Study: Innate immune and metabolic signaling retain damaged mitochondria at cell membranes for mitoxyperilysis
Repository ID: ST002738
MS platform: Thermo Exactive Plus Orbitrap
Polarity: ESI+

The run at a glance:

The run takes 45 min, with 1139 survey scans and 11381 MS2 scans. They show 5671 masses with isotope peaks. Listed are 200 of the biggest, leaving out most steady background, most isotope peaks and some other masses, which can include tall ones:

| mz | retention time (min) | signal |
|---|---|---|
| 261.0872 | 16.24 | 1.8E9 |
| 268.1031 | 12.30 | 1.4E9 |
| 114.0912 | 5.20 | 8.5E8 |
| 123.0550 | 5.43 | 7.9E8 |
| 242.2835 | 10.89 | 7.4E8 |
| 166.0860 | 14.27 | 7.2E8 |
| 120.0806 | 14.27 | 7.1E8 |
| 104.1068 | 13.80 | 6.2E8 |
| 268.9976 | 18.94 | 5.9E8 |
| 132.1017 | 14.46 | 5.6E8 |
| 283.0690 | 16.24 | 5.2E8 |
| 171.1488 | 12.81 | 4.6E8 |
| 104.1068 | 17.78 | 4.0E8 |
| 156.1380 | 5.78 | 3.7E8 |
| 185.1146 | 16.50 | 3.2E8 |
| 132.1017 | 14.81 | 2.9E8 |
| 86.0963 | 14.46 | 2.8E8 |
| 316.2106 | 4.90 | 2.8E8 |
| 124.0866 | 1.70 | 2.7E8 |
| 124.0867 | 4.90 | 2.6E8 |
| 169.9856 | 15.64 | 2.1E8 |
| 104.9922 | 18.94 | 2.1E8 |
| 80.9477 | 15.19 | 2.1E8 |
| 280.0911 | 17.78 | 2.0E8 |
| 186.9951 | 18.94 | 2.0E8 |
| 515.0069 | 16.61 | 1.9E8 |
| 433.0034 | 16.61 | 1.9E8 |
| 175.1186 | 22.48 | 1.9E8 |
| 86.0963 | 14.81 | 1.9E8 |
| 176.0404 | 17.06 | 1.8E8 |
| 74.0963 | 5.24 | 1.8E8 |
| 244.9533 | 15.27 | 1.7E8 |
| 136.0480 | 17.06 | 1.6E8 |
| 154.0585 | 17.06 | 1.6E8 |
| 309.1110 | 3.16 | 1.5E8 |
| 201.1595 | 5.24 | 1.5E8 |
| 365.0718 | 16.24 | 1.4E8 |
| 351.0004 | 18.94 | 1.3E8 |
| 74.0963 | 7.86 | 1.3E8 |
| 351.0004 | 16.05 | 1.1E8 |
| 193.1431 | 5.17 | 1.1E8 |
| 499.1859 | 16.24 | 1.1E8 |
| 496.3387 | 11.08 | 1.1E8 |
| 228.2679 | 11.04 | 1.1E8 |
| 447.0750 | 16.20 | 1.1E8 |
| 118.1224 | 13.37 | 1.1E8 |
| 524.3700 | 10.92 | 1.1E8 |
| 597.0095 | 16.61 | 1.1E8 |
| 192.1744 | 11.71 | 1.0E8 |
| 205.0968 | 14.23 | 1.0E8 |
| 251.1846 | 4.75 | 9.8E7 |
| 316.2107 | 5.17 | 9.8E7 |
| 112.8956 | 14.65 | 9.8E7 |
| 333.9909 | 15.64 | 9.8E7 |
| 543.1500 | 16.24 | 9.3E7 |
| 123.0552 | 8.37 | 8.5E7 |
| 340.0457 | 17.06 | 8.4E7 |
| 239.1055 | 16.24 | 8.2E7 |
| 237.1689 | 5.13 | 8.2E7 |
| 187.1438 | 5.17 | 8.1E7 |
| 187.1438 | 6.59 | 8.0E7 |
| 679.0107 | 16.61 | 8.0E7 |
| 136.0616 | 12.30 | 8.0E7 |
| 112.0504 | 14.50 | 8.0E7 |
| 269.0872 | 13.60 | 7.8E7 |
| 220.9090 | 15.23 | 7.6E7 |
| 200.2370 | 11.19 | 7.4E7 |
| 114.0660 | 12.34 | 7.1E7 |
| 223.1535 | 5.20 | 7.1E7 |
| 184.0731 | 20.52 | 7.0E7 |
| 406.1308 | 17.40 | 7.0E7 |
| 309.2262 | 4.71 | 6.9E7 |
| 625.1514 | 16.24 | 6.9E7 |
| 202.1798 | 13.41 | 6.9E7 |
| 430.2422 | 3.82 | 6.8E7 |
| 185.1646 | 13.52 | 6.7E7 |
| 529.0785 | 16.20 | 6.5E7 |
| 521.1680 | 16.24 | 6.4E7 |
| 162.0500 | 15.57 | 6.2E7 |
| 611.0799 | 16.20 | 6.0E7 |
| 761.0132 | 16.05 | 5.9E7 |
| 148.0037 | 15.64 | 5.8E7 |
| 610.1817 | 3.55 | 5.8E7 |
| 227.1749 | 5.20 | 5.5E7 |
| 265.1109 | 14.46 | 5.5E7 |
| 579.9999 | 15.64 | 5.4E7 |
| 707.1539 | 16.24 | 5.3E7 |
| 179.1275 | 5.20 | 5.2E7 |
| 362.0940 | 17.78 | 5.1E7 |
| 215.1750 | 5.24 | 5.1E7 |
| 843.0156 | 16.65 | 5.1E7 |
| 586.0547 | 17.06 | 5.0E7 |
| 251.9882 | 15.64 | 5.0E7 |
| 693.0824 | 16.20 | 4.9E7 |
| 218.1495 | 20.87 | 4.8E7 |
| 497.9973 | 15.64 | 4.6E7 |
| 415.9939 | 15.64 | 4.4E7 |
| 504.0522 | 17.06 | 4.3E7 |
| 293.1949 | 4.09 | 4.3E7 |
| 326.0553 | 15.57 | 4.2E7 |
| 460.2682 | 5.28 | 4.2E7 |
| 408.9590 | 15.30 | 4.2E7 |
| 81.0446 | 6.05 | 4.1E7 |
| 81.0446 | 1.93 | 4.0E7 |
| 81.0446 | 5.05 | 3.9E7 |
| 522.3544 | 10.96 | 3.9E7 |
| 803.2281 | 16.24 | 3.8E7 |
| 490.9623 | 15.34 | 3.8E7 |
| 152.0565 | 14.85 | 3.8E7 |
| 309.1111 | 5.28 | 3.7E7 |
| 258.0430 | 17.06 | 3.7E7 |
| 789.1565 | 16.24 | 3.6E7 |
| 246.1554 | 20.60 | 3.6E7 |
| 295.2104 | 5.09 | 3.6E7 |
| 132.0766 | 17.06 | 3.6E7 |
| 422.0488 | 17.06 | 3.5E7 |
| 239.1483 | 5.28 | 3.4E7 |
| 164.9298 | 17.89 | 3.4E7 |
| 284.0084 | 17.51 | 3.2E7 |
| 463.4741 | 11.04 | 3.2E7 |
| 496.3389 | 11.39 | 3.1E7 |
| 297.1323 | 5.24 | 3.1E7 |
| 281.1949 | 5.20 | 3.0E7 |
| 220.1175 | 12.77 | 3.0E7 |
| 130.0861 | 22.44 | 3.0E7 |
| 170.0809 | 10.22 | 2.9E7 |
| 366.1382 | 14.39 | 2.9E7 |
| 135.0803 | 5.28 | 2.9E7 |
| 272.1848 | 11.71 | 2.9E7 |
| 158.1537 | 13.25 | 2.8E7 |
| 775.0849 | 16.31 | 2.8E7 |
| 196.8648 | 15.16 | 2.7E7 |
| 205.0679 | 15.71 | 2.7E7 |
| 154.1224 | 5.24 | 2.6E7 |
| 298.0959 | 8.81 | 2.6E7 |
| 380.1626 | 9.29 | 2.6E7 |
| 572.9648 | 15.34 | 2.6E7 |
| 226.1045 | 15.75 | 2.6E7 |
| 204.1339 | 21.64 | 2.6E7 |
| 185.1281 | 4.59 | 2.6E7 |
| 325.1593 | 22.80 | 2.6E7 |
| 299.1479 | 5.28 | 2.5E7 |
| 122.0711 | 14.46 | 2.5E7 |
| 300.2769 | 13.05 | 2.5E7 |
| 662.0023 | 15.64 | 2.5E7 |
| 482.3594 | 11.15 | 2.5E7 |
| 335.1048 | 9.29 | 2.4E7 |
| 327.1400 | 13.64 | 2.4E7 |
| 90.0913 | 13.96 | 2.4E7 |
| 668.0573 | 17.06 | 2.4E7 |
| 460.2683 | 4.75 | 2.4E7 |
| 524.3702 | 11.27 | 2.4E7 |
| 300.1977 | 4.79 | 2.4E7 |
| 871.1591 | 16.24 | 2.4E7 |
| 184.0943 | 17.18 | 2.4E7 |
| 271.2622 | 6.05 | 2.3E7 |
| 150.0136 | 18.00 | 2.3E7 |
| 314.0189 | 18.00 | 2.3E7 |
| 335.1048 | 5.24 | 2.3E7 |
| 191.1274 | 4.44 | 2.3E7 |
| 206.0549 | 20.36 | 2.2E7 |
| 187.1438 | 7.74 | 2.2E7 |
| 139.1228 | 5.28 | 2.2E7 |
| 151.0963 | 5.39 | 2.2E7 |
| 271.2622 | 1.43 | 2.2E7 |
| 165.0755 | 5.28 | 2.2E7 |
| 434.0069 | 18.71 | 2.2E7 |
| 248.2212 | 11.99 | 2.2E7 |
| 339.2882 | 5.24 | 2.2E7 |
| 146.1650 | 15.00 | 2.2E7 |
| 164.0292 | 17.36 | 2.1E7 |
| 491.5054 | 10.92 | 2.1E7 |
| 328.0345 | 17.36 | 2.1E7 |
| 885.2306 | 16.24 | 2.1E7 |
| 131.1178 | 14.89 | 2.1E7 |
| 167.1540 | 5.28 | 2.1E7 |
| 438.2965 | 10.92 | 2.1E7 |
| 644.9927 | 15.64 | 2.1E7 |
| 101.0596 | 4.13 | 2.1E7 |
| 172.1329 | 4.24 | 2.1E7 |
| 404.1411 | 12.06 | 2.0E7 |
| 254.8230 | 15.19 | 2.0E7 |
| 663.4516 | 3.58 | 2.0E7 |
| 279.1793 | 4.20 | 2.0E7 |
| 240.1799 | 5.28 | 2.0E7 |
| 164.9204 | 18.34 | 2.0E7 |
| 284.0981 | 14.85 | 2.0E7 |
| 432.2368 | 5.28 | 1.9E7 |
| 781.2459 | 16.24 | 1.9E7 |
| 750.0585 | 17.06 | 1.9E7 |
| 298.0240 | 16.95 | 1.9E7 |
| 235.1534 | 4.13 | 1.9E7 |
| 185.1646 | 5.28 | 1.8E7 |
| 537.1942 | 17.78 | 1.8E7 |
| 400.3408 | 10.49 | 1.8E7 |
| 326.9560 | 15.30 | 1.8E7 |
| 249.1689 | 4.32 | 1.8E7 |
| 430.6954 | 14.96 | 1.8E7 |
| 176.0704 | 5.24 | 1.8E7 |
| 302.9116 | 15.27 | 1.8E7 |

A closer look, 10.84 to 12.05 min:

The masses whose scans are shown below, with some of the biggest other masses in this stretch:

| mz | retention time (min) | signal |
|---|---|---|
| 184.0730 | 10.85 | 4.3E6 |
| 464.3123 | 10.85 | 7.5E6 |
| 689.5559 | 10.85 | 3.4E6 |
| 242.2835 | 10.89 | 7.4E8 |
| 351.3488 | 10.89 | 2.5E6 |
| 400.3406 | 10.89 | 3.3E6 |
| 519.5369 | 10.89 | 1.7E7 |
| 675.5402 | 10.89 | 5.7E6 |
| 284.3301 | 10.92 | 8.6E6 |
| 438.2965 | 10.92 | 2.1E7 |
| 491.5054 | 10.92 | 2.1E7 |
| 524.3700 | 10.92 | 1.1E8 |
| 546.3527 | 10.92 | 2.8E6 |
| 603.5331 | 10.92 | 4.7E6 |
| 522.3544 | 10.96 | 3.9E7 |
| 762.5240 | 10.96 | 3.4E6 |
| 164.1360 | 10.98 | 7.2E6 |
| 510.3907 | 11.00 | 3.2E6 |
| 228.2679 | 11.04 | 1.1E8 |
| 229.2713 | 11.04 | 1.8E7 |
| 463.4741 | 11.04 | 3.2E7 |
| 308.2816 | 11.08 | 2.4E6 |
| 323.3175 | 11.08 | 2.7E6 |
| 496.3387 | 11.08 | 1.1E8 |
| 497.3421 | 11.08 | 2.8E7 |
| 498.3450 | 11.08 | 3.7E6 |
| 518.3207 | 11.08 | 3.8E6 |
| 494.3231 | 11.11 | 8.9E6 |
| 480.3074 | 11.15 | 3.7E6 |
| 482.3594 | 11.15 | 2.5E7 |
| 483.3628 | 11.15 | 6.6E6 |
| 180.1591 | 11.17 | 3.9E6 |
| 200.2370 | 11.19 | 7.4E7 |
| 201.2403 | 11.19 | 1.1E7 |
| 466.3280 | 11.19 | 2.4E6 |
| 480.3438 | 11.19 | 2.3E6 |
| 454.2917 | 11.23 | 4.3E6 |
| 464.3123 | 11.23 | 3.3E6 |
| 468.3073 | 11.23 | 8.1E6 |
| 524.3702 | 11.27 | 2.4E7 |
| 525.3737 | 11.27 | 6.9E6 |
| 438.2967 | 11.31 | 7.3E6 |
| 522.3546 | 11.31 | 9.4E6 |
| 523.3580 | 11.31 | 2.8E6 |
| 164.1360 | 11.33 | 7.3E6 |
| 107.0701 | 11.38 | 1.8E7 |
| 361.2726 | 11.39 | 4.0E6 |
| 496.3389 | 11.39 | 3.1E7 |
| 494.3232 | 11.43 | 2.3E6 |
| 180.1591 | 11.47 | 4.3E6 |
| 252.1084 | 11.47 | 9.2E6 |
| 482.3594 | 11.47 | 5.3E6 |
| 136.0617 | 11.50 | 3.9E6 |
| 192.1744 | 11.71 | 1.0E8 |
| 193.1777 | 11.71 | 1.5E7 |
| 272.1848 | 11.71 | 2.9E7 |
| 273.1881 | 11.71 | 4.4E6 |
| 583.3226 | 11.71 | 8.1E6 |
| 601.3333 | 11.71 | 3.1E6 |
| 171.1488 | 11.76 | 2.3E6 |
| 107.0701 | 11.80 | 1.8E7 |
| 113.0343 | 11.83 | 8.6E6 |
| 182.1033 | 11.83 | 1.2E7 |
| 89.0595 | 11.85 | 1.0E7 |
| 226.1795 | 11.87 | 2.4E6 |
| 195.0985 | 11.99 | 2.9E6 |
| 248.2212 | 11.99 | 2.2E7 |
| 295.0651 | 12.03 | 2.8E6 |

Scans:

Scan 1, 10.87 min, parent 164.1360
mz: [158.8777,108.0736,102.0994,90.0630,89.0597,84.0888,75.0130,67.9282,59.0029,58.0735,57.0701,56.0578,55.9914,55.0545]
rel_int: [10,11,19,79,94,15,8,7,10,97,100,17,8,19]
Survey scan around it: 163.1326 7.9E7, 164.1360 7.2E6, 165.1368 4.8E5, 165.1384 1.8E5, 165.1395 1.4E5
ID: Losses from the precursor: C4H8 to 108.0736.

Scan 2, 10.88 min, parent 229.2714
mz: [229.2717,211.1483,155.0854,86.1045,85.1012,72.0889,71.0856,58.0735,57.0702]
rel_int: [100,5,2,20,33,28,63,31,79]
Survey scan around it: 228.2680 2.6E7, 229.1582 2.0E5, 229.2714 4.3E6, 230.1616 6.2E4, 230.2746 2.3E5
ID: The ion is C15H34N+. The selected precursor is its M+1 isotope peak.

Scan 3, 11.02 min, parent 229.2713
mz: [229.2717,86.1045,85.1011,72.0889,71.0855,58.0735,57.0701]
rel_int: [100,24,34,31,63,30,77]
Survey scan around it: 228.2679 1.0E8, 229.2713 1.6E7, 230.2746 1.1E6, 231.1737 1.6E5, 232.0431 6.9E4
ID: The ion is C15H34N+. Likely class: Organonitrogen compounds. The selected precursor is its M+1 isotope peak.

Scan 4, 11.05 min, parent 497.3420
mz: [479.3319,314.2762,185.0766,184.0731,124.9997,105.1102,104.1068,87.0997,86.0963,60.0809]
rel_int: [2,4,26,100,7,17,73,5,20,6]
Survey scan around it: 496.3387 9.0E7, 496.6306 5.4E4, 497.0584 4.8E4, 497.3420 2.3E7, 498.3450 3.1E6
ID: The ion is C24H51NO7P+. The selected precursor is its M+1 isotope peak.

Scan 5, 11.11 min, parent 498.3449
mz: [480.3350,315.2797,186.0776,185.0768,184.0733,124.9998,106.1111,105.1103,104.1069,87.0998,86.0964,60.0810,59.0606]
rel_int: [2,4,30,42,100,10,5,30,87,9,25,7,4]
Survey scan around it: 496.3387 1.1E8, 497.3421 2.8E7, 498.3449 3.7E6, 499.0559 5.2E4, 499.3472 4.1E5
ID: The ion is C24H51NO7P+. The selected precursor is its M+2 isotope peak.

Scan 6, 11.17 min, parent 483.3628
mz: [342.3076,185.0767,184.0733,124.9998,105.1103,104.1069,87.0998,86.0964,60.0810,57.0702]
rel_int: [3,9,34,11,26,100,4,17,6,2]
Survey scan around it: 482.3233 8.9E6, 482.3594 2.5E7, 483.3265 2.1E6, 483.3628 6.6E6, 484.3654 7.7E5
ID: A weak lead: LPC O-16:0, C24H52NO6P, [M+H]+. The selected precursor is its M+1 isotope peak.

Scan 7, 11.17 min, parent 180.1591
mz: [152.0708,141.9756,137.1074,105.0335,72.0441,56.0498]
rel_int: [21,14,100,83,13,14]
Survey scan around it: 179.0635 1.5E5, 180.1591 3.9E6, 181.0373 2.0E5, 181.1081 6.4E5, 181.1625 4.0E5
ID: Not annotated.

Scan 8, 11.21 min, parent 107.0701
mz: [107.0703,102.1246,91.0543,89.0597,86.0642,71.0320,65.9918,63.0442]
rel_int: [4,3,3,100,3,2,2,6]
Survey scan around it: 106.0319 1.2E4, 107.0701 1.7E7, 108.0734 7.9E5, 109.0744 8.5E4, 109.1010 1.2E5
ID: [M+H]+ of C4H10O3; a weak lead is Diethylene glycol, OCCOCCO or something close to it. Likely class: Organooxygen compounds.
Peaks:
  63.0442 C2H7O2+ loss of C2H4O
  89.0597 C4H9O2+ loss of H2O
  107.0703 C4H11O3+ precursor
Chance of each structure for C4H10O3 [M+H]+:
  Diethylene glycol, OCCOCCO: 47%
  not listed: 53%

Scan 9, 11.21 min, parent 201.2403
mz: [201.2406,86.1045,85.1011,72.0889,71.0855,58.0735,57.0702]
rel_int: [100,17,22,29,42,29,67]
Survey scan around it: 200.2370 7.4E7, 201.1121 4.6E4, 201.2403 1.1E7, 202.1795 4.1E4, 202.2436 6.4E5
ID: The ion is C13H30N+. The selected precursor is its M+1 isotope peak.

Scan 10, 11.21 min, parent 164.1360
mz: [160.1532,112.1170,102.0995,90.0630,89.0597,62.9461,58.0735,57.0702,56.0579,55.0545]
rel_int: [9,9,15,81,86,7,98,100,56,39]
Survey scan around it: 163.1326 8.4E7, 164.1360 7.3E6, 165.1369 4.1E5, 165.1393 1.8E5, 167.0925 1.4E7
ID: Unassigned.

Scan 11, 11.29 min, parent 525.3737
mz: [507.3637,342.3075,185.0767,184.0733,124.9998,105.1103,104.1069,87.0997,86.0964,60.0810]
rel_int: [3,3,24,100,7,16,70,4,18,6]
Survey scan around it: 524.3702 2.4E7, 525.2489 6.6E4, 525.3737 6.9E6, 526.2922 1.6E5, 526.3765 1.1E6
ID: The ion is C26H55NO7P+. The selected precursor is its M+1 isotope peak.

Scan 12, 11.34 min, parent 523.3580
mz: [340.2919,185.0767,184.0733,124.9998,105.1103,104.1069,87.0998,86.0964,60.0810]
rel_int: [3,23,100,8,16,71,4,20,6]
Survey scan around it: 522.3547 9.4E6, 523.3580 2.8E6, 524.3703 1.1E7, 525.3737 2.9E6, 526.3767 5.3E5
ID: The ion is C26H53NO7P+. Likely class: Glycerophospholipids. The selected precursor is its M+1 isotope peak.

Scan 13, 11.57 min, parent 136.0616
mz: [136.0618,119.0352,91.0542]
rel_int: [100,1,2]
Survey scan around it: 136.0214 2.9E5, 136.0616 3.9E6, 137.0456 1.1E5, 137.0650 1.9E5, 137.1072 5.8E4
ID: The ion is C5H6N5+.

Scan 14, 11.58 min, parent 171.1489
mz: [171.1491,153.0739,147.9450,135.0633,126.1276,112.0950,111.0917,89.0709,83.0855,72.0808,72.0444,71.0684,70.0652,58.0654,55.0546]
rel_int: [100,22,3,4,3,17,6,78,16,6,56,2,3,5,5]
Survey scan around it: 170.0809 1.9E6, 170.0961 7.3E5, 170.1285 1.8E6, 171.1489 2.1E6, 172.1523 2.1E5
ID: Likely formula C9H18N2O ([M+H]+, ion C9H19N2O+).
Peaks:
  55.0546 C4H7+
  58.0654 C3H8N+
  72.0444 C3H6NO+ loss of C6H13N
  72.0808 C4H10N+ loss of C5H9NO
  83.0855 C6H11+ loss of C3H8N2O
  89.0709 C3H9N2O+ loss of C6H10
  111.0917 C6H11N2+ loss of C3H8O
  171.1491 C9H19N2O+ precursor
Chance of each structure for C9H18N2O [M+H]+:
  3-Cyclohexyl-1,1-dimethylurea, CN(C)C(=O)NC1CCCCC1: 27%
  not listed: 73%

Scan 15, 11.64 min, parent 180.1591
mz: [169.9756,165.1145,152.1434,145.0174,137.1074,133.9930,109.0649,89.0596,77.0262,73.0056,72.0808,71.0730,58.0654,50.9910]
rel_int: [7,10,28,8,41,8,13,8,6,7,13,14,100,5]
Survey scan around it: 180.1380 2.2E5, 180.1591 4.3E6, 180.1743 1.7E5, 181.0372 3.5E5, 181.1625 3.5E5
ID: No confident match or formula.

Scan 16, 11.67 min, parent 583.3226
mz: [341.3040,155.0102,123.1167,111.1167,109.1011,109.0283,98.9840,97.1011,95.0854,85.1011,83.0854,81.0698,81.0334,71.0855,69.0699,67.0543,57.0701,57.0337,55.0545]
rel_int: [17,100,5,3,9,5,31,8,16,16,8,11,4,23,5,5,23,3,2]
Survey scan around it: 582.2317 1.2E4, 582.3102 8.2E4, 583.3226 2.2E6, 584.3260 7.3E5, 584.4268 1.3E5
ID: A weak lead: LPI 18:0, C27H53O12P, [M+H-H2O]+.
Peaks:
  57.0701 C4H9+
  67.0543 C5H7+
  69.0699 C5H9+
  71.0855 C5H11+
  81.0334 C5H5O+
  81.0698 C6H9+
  83.0854 C6H11+
  85.1011 C6H13+
  95.0854 C7H11+
  97.1011 C7H13+
  98.9840 H4O4P+
  109.0283 C6H5O2+
  109.1011 C8H13+
  123.1167 C9H15+
  155.0102 C3H8O5P+
  341.3040 C21H41O3+

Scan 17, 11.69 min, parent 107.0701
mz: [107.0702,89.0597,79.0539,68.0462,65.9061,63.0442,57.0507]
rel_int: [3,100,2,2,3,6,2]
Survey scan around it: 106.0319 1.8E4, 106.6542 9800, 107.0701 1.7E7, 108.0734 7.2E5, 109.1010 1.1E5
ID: [M+H]+ of C4H10O3; a weak lead is Diethylene glycol, OCCOCCO or something close to it.
Peaks:
  63.0442 C2H7O2+ loss of C2H4O
  89.0597 C4H9O2+ loss of H2O
  107.0702 C4H11O3+ precursor
Chance of each structure for C4H10O3 [M+H]+:
  Diethylene glycol, OCCOCCO: 47%
  not listed: 53%

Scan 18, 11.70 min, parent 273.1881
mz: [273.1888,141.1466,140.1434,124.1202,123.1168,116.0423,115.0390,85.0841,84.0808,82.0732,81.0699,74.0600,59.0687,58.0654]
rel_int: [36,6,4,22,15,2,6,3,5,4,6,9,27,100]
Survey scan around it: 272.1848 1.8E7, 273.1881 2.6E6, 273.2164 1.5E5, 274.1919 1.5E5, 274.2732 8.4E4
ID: Likely formula C14H25NO4 ([M+H]+, ion C14H26NO4+). The selected precursor is its M+1 isotope peak.

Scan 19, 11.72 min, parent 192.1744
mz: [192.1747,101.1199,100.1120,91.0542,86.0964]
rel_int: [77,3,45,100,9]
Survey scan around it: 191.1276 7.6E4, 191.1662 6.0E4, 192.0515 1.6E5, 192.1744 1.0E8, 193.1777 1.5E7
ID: [M]+ of C13H22N, probably Benzyl-triethylammonium, CC[N+](CC)(CC)Cc1ccccc1. Likely class: Benzene and substituted derivatives.
Peaks:
  86.0964 C5H12N+
  91.0542 C7H7+ benzyl/tropylium
  100.1120 C6H14N+ loss of C7H8
  192.1747 C13H22N+ precursor
Chance of each structure for C13H22N [M]+:
  Benzyl-triethylammonium, CC[N+](CC)(CC)Cc1ccccc1: 74%
  not listed: 26%

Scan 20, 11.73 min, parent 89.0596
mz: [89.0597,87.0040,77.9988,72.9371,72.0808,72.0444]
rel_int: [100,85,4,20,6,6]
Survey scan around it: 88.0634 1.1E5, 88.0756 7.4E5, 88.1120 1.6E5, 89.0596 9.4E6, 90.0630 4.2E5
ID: The ion is C4H9O2+. This ion alone may not settle the call.

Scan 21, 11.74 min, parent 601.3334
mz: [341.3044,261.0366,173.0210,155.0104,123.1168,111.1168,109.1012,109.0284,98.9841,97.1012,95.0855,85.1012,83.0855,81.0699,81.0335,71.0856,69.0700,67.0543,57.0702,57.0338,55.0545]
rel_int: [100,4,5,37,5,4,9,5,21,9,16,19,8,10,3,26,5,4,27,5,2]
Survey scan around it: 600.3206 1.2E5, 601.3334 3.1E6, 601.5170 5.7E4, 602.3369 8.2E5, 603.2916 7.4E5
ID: Comes out with scan 16, and together they fit one molecule, C27H53O12P, as [M+H-H2O]+ there and [M+H]+ here. Lipid LPI 18:0 (C27H53O12P, [M+H]+); chains and positions are not fixed.
Peaks:
  57.0338 C3H5O+
  57.0702 C4H9+
  67.0543 C5H7+
  69.0700 C5H9+
  71.0856 C5H11+
  81.0699 C6H9+
  83.0855 C6H11+
  85.1012 C6H13+
  95.0855 C7H11+
  97.1012 C7H13+
  98.9841 H4O4P+
  109.0284 C6H5O2+
  109.1012 C8H13+
  123.1168 C9H15+
  155.0104 C3H8O5P+
  173.0210 C3H10O6P+
  341.3044 C21H41O3+

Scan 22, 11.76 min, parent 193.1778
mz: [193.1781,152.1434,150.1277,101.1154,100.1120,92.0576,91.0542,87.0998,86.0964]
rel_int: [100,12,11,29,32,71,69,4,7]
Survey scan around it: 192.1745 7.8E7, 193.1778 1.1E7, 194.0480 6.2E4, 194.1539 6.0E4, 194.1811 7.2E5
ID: The ion is C13H22N+. Likely class: Benzene and substituted derivatives. The selected precursor is its M+1 isotope peak.

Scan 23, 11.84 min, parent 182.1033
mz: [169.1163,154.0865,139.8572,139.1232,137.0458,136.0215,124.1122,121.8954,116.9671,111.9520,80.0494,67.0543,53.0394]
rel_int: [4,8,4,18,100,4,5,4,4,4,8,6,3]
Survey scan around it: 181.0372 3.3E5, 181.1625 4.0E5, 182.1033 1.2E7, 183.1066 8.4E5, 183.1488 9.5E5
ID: Losses from the precursor: C2H7N to 137.0458. Fragments with one fitting formula: 154.0865 C8H12NO2+, 137.0458 C5H5N4O+.

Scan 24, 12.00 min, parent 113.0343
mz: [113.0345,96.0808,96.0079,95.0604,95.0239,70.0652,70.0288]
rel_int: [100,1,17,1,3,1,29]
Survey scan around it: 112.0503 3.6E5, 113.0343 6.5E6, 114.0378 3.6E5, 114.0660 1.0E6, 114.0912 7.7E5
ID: [M+H]+ of C4H4N2O2, probably Uracil, O=c1cc[nH]c(=O)[nH]1. Likely class: Diazines.
Peaks:
  70.0288 C3H4NO+ loss of HNCO
  95.0239 C4H3N2O+ loss of H2O
  96.0079 C4H2NO2+ loss of NH3
  113.0345 C4H5N2O2+ precursor
Chance of each structure for C4H4N2O2 [M+H]+:
  Uracil, O=c1cc[nH]c(=O)[nH]1: 80%
  not listed: 20%

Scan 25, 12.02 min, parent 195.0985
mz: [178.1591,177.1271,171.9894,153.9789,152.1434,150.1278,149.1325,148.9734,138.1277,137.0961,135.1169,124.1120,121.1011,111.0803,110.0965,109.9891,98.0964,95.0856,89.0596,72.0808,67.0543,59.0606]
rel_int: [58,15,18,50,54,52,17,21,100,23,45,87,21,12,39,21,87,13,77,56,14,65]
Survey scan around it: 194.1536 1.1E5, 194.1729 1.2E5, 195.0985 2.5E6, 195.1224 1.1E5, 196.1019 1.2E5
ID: Fragments with one fitting formula: 111.0803 C7H11O+, 95.0856 C7H11+, 89.0596 C4H9O2+, 72.0808 C4H10N+, 67.0543 C5H7+, 59.0606 C2H7N2+. Possible markers: 89.0596 (polyethylene glycol unit).

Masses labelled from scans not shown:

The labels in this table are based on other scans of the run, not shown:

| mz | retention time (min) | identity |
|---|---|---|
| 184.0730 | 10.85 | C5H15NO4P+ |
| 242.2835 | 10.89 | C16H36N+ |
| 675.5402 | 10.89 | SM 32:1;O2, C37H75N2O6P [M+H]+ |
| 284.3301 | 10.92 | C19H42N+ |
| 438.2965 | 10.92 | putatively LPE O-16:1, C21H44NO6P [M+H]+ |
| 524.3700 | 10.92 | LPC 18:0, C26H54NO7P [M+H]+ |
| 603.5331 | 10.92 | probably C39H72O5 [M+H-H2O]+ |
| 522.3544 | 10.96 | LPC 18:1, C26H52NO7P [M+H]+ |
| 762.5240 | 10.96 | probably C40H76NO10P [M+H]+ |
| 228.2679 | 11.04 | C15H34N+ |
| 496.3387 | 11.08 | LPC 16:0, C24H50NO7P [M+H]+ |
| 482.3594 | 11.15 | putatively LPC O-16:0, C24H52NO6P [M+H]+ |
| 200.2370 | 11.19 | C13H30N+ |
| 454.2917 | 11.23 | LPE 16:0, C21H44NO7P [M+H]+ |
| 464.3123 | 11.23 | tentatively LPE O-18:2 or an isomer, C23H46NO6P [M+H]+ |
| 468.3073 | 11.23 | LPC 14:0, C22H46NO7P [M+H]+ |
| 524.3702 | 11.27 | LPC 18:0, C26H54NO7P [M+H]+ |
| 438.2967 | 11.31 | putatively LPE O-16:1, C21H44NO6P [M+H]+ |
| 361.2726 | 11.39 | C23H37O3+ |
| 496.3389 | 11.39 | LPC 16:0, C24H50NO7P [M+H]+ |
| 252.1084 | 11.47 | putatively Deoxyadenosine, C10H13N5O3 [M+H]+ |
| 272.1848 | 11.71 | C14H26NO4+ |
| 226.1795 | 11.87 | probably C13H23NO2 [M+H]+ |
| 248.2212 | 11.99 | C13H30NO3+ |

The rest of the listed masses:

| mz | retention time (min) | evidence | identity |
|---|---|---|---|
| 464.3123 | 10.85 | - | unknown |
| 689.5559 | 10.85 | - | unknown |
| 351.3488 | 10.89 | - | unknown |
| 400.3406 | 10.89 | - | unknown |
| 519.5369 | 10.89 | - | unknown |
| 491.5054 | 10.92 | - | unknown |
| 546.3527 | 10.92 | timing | probably [M+Na]+ of the molecule that gives 524.3700 (LPC 18:0) |
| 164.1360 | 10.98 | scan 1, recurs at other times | unknown (perhaps background, or a peak's tail) |
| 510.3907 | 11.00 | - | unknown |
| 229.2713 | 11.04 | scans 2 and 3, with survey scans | probably an isotope peak of 228.2679 |
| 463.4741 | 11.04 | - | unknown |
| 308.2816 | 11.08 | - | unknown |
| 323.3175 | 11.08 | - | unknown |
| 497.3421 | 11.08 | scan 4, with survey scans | probably an isotope peak of 496.3387 |
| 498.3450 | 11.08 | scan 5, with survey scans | probably an isotope peak of 496.3387 |
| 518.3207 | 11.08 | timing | probably [M+Na]+ of the molecule that gives 496.3387 (LPC 16:0) |
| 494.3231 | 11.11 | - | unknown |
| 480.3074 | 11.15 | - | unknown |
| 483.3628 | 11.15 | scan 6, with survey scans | probably an isotope peak of 482.3594 |
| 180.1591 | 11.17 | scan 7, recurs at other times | unknown (perhaps background, or a peak's tail) |
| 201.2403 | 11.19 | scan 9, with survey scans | probably an isotope peak of 200.2370 |
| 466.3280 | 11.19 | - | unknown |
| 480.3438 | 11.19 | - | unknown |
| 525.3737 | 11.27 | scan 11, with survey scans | probably an isotope peak of 524.3702 |
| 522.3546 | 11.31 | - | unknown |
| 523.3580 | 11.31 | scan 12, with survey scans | probably an isotope peak of 522.3546 |
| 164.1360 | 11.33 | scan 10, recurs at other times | unknown (perhaps background, or a peak's tail) |
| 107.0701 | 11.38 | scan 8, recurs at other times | tentatively Diethylene glycol or an isomer, C4H10O3 [M+H]+, usually a lab contaminant (perhaps background, or a peak's tail) |
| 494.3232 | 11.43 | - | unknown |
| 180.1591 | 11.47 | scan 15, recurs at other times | unknown (perhaps background, or a peak's tail) |
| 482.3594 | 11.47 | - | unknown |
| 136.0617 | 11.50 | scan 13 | probably C5H6N5+ |
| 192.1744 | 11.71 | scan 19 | likely Benzyl-triethylammonium, C13H22N [M]+, usually a lab contaminant |
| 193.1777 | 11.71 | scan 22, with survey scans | probably an isotope peak of 192.1744 |
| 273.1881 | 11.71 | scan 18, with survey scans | probably an isotope peak of 272.1848 |
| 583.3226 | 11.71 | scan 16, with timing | probably [M+H-H2O]+ of the molecule that gives 601.3333 (LPI 18:0) |
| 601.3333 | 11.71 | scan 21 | LPI 18:0, C27H53O12P [M+H]+ |
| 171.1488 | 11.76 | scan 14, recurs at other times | probably C9H18N2O [M+H]+ (perhaps background, or a peak's tail) |
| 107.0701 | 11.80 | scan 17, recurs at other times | tentatively Diethylene glycol or an isomer, C4H10O3 [M+H]+, usually a lab contaminant (perhaps background, or a peak's tail) |
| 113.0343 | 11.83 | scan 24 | likely Uracil, C4H4N2O2 [M+H]+ |
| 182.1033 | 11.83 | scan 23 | unknown |
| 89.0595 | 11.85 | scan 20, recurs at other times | probably C4H9O2+ (perhaps background, or a peak's tail) |
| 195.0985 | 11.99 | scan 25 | unknown |
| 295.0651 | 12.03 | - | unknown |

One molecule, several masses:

- At 10.92 min, 2 masses probably come from one molecule, LPC 18:0 (C26H54NO7P): 524.3700 [M+H]+ and 546.3527 [M+Na]+.
- At 11.08 min, 2 masses probably come from one molecule, LPC 16:0 (C24H50NO7P): 496.3387 [M+H]+ and 518.3207 [M+Na]+.
- At 11.71 min, 2 masses probably come from one molecule, LPI 18:0 (C27H53O12P): 601.3333 [M+H]+ and 583.3226 [M+H-H2O]+.